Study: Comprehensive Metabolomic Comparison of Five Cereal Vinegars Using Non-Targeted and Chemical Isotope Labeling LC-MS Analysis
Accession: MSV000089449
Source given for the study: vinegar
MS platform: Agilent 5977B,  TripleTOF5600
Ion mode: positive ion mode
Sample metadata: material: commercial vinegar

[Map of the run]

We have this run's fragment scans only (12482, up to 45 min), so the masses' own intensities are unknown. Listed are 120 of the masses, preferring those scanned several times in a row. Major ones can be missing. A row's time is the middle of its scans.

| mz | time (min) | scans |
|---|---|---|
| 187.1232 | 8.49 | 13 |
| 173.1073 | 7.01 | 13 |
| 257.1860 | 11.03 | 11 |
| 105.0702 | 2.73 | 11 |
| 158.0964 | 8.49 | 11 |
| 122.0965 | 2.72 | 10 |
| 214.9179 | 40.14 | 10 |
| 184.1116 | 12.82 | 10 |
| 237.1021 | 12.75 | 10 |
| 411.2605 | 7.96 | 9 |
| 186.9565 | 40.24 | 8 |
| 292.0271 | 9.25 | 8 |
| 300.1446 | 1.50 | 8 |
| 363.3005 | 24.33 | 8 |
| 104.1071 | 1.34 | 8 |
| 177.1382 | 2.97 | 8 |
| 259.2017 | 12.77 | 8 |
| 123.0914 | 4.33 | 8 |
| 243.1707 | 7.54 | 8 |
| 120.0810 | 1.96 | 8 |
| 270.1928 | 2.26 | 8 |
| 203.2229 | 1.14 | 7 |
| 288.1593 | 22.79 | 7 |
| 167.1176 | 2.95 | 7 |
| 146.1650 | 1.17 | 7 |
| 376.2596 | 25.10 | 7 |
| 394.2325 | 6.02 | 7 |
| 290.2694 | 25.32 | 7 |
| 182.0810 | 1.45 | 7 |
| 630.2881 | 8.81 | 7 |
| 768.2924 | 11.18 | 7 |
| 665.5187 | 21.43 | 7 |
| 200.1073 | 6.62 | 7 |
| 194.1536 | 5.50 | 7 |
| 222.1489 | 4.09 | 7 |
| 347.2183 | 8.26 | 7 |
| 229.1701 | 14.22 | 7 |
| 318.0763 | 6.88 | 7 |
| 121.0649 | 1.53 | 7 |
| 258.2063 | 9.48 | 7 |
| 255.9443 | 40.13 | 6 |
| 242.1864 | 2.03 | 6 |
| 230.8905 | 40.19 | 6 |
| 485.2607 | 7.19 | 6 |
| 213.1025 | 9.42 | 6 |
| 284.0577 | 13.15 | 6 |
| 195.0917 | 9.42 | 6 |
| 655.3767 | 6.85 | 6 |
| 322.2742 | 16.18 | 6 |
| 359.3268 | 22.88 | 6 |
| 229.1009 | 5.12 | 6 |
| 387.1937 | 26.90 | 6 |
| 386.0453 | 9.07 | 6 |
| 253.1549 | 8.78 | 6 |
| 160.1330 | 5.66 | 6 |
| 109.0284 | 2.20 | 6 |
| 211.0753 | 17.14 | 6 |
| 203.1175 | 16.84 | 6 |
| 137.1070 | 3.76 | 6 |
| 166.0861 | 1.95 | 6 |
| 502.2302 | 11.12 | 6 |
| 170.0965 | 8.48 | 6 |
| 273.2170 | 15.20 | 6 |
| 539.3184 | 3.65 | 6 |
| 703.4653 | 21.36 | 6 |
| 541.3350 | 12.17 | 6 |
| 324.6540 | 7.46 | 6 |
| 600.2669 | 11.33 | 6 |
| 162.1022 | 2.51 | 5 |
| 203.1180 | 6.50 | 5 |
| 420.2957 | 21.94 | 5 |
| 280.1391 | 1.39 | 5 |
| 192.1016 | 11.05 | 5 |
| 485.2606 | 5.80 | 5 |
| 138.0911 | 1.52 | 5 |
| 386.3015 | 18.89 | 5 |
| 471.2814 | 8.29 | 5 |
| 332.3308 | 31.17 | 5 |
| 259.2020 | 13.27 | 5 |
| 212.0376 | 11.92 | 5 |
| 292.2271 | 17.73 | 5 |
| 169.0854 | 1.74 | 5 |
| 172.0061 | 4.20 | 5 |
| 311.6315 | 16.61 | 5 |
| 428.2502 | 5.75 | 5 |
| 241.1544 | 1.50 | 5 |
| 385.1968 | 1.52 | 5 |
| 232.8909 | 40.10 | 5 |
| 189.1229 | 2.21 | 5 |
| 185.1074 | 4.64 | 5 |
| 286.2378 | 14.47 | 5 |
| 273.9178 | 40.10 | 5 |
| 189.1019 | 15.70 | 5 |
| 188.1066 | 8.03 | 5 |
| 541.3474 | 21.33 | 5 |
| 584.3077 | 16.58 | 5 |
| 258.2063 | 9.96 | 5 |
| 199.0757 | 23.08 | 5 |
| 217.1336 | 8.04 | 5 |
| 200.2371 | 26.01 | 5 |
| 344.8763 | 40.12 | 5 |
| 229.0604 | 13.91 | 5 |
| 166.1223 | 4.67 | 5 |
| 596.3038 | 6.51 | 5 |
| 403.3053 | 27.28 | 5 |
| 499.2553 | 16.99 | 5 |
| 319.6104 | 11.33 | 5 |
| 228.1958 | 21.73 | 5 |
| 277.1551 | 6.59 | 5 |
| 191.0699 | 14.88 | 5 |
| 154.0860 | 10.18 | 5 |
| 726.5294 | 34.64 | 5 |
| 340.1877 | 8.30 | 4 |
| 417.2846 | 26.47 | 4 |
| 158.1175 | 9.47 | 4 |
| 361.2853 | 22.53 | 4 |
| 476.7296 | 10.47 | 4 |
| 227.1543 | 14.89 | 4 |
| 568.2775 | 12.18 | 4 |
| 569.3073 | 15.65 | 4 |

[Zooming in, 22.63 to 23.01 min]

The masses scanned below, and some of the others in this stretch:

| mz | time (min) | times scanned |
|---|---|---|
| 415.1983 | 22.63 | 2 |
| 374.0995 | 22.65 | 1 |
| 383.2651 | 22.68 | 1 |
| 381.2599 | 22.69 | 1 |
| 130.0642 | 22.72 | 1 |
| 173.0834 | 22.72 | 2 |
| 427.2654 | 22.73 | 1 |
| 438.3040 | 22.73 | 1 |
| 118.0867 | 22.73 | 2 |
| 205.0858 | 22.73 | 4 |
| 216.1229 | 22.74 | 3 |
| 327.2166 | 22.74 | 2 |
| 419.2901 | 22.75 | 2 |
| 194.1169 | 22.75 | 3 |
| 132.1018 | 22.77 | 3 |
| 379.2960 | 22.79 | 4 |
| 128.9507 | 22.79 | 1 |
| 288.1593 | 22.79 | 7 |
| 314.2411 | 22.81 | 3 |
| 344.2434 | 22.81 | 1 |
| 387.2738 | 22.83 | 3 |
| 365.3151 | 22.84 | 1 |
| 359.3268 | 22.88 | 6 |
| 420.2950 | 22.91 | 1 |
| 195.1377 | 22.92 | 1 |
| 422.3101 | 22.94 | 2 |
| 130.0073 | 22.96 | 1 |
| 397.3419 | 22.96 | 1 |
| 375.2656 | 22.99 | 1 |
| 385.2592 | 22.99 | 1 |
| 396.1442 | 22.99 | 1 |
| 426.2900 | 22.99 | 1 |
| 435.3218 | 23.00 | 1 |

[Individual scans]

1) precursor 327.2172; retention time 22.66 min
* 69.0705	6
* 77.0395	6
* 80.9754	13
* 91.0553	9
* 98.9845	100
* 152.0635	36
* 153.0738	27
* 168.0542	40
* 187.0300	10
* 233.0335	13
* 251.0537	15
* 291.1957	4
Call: Tentative composition C18H31O5+. This spectrum alone may not be enough to confirm it. Much of the strong signal is not assigned to this ion.

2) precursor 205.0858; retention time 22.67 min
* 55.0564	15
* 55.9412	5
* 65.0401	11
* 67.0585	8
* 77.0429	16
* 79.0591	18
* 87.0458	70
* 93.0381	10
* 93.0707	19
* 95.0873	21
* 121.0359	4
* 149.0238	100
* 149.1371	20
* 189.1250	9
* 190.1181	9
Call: Tentative composition C12H13O3+. This spectrum alone may not be enough to confirm it. Much of the strong signal is not assigned to this ion.

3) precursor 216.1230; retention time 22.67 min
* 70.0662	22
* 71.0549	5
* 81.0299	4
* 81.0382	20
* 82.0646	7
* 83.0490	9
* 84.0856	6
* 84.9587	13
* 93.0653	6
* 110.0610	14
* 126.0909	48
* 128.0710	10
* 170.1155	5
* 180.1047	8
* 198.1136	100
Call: Ion formula C10H18NO4+; adduct and structure open.
Assigned peaks: 198.1136: C10H16NO3+ loss of H2O | 128.0710: C6H10NO2+ loss of C4H8O2 | 126.0909: C7H12NO+ loss of C3H6O3 | 110.0610: C6H8NO+ loss of C4H10O3 | 83.0490: C5H7O+ loss of C5H11NO3 | 82.0646: C5H8N+ loss of C5H10O4 | 70.0662: C4H8N+ loss of C6H10O4

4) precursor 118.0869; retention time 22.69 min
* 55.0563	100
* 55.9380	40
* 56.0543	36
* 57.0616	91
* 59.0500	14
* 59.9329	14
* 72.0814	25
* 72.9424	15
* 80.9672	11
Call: Ion formula C5H12NO2+; adduct and structure open. Much of the strong signal is not assigned to this ion.

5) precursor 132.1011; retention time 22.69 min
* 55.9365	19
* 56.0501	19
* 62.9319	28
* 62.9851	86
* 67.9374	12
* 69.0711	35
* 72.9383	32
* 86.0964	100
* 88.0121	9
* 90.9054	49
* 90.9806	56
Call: [M+H]+ of C6H13NO2; a weak lead is Isoleucine, CCC(C)C(N)C(=O)O or something close to it. Much of the strong signal is not assigned to this ion.

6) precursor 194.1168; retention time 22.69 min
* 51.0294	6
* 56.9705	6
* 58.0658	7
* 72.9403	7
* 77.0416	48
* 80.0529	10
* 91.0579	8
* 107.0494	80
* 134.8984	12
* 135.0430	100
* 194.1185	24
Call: Tentative composition C11H16NO2+. This spectrum alone may not be enough to confirm it.

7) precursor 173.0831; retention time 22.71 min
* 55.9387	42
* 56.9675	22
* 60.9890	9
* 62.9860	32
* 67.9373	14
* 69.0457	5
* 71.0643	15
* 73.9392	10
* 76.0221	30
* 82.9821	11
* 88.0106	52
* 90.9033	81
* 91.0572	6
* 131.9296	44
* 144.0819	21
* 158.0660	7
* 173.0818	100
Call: By mass alone: 144.0819 C10H10N+, 69.0457 C3H5N2+. No confident formula. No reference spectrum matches.

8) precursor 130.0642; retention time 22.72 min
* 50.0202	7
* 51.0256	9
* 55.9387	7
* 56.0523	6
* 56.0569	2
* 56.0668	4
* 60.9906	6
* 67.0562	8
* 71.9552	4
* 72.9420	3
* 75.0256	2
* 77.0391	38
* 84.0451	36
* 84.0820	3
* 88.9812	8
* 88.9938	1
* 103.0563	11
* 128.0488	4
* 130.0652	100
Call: By mass alone: 77.0391 C6H5+. No confident formula. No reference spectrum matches.

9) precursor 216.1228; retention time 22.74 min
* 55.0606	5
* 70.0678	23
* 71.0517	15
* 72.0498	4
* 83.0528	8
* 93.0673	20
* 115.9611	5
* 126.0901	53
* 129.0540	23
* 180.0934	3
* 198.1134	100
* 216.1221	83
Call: Tentative composition C10H18NO4+. This spectrum alone may not be enough to confirm it.
Assigned peaks: 216.1221: precursor | 198.1134: C10H16NO3+ loss of H2O | 129.0540: C6H9O3+ loss of C4H9NO

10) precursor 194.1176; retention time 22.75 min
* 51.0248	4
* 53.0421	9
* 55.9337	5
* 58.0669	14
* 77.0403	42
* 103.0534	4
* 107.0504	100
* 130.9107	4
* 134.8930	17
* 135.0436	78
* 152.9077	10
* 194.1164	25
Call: Tentative composition C11H16NO2+. This spectrum alone may not be enough to confirm it.
Assigned peaks: 194.1164: precursor | 135.0436: C8H7O2+ loss of C3H9N | 107.0504: C7H7O+ loss of C4H9NO

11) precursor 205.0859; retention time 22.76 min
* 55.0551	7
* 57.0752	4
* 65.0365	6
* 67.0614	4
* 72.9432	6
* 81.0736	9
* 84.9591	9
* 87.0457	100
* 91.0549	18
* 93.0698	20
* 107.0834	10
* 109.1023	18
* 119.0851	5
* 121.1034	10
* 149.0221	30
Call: Ion formula C12H13O3+; adduct and structure open. This scan alone may not settle the call. Much of the strong signal is not assigned to this ion.

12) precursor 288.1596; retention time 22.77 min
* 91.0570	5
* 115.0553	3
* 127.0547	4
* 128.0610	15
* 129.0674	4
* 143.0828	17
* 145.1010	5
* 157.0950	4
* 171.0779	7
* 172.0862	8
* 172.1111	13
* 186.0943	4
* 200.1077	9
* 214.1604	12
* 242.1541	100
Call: C17H22NO3+; most likely C17H21NO3 as [M+H]+. No structure assigned.
Assigned peaks: 242.1541: C16H20NO+ loss of CH2O2 | 214.1604: C15H20N+ loss of C2H2O3 | 200.1077: C13H14NO+ loss of C4H8O2 | 145.1010: C11H13+ loss of C6H9NO3

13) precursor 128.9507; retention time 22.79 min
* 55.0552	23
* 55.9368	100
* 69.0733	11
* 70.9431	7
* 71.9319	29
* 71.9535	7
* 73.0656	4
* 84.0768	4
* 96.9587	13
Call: Reads as inorganic or metal-containing ion.

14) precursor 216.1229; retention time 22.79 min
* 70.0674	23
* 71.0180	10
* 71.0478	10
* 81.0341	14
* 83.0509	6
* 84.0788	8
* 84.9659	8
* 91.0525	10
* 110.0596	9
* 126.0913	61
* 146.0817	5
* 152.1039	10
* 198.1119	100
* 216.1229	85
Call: Tentative composition C10H18NO4+. This spectrum alone may not be enough to confirm it.
Assigned peaks: 216.1229: precursor | 198.1119: C10H16NO3+ loss of H2O | 146.0817: C6H12NO3+ loss of C4H6O | 126.0913: C7H12NO+ loss of C3H6O3 | 110.0596: C6H8NO+ loss of C4H10O3 | 81.0341: C5H5O+ loss of C5H13NO3

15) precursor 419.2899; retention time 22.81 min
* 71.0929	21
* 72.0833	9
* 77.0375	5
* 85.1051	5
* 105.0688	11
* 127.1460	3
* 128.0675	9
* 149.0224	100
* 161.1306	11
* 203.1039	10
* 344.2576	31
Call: Tentative composition C24H39N2O4+. This scan alone may not settle the call.

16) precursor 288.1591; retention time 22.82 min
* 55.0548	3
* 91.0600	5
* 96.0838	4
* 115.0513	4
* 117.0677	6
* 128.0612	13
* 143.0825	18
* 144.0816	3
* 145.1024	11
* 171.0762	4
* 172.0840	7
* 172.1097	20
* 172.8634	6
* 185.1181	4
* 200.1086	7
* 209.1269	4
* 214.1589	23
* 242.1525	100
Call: Tentative composition C15H23NNaO3+. This scan alone may not settle the call.
Assigned peaks: 242.1525: C14H21NNaO+ loss of CH2O2 | 214.1589: C15H20N+ | 200.1086: C13H14NO+ | 172.1097: C10H15NNa+ loss of C5H8O3 | 145.1024: C11H13+ loss of C4H10NNaO3

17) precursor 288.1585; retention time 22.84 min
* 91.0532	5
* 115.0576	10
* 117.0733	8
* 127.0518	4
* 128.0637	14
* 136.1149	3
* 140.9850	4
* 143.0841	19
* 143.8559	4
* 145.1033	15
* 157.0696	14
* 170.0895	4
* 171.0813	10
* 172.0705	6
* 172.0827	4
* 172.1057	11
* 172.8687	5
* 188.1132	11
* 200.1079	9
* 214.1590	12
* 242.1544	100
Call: Mass differences fit CH2O2 to 242.1544, C2H2O3 to 214.1590. Ranked ion formulas (unconfirmed): C17H22NO3+, score 0.42. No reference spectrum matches.

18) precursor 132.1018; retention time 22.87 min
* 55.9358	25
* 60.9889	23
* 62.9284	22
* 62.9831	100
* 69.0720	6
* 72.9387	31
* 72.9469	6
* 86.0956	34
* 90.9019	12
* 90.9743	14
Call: C6H14NO2+; most likely C6H13NO2 as [M+H]+. No structure assigned. Much of the strong signal is not assigned to this ion.

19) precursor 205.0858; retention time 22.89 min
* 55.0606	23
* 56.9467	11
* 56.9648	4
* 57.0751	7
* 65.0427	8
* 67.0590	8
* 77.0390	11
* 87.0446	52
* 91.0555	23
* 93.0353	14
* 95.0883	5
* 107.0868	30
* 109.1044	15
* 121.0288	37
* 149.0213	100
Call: C12H13O3+; most likely C12H12O3 as [M+H]+. No structure assigned.

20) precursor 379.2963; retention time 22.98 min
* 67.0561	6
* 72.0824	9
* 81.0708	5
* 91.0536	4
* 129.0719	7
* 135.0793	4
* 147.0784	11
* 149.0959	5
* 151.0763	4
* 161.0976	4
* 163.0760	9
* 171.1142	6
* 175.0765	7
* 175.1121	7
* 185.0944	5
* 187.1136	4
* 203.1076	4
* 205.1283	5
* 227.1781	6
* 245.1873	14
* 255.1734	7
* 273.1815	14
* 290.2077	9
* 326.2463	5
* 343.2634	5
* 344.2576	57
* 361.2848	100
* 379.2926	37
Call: C22H39N2O3+; most likely C22H38N2O3 as [M+H]+. No structure assigned.
Assigned peaks: 379.2926: precursor | 361.2848: C22H37N2O2+ loss of H2O | 344.2576: C22H34NO2+ loss of H2O + NH3 | 245.1873: C12H25N2O3+ loss of C10H14 | 203.1076: C13H15O2+ | 175.1121: C12H15O+ | 175.0765: C11H11O2+ | 171.1142: C8H15N2O2+ | 163.0760: C10H11O2+ | 161.0976: C11H13O+ | 149.0959: C10H13O+ | 81.0708: C6H9+

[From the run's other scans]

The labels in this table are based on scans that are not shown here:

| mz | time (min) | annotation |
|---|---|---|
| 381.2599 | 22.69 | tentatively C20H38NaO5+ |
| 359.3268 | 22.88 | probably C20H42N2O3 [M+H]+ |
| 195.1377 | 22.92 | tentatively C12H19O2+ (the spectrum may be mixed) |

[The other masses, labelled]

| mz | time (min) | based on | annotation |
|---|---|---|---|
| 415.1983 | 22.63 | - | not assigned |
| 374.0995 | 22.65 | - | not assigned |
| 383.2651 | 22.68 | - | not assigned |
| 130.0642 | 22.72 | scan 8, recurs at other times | not assigned (perhaps background, or a peak's tail) |
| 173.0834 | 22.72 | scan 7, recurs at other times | not assigned (perhaps background, or a peak's tail) |
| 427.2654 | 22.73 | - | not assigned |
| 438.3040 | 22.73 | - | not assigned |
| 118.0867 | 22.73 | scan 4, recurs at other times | probably C5H12NO2+ (the spectrum may be mixed) (perhaps background, or a peak's tail) |
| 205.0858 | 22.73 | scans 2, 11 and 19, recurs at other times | probably C12H12O3 [M+H]+ (perhaps background, or a peak's tail) |
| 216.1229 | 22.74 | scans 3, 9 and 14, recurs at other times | C10H18NO4+ (perhaps background, or a peak's tail) |
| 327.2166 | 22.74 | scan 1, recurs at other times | tentatively C18H31O5+ (the spectrum may be mixed) (perhaps background, or a peak's tail) |
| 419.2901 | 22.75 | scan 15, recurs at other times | tentatively C24H39N2O4+ (perhaps background, or a peak's tail) |
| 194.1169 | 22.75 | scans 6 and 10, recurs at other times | tentatively C11H16NO2+ (perhaps background, or a peak's tail) |
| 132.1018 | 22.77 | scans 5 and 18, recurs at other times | tentatively Isoleucine or an isomer, C6H13NO2 [M+H]+ (the spectrum may be mixed) (perhaps background, or a peak's tail) |
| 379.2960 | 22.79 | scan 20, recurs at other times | probably C22H38N2O3 [M+H]+ (perhaps background, or a peak's tail) |
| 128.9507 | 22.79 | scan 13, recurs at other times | probably an inorganic or metal-containing ion (perhaps background, or a peak's tail) |
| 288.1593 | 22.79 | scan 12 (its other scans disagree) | probably C17H21NO3 [M+H]+ |
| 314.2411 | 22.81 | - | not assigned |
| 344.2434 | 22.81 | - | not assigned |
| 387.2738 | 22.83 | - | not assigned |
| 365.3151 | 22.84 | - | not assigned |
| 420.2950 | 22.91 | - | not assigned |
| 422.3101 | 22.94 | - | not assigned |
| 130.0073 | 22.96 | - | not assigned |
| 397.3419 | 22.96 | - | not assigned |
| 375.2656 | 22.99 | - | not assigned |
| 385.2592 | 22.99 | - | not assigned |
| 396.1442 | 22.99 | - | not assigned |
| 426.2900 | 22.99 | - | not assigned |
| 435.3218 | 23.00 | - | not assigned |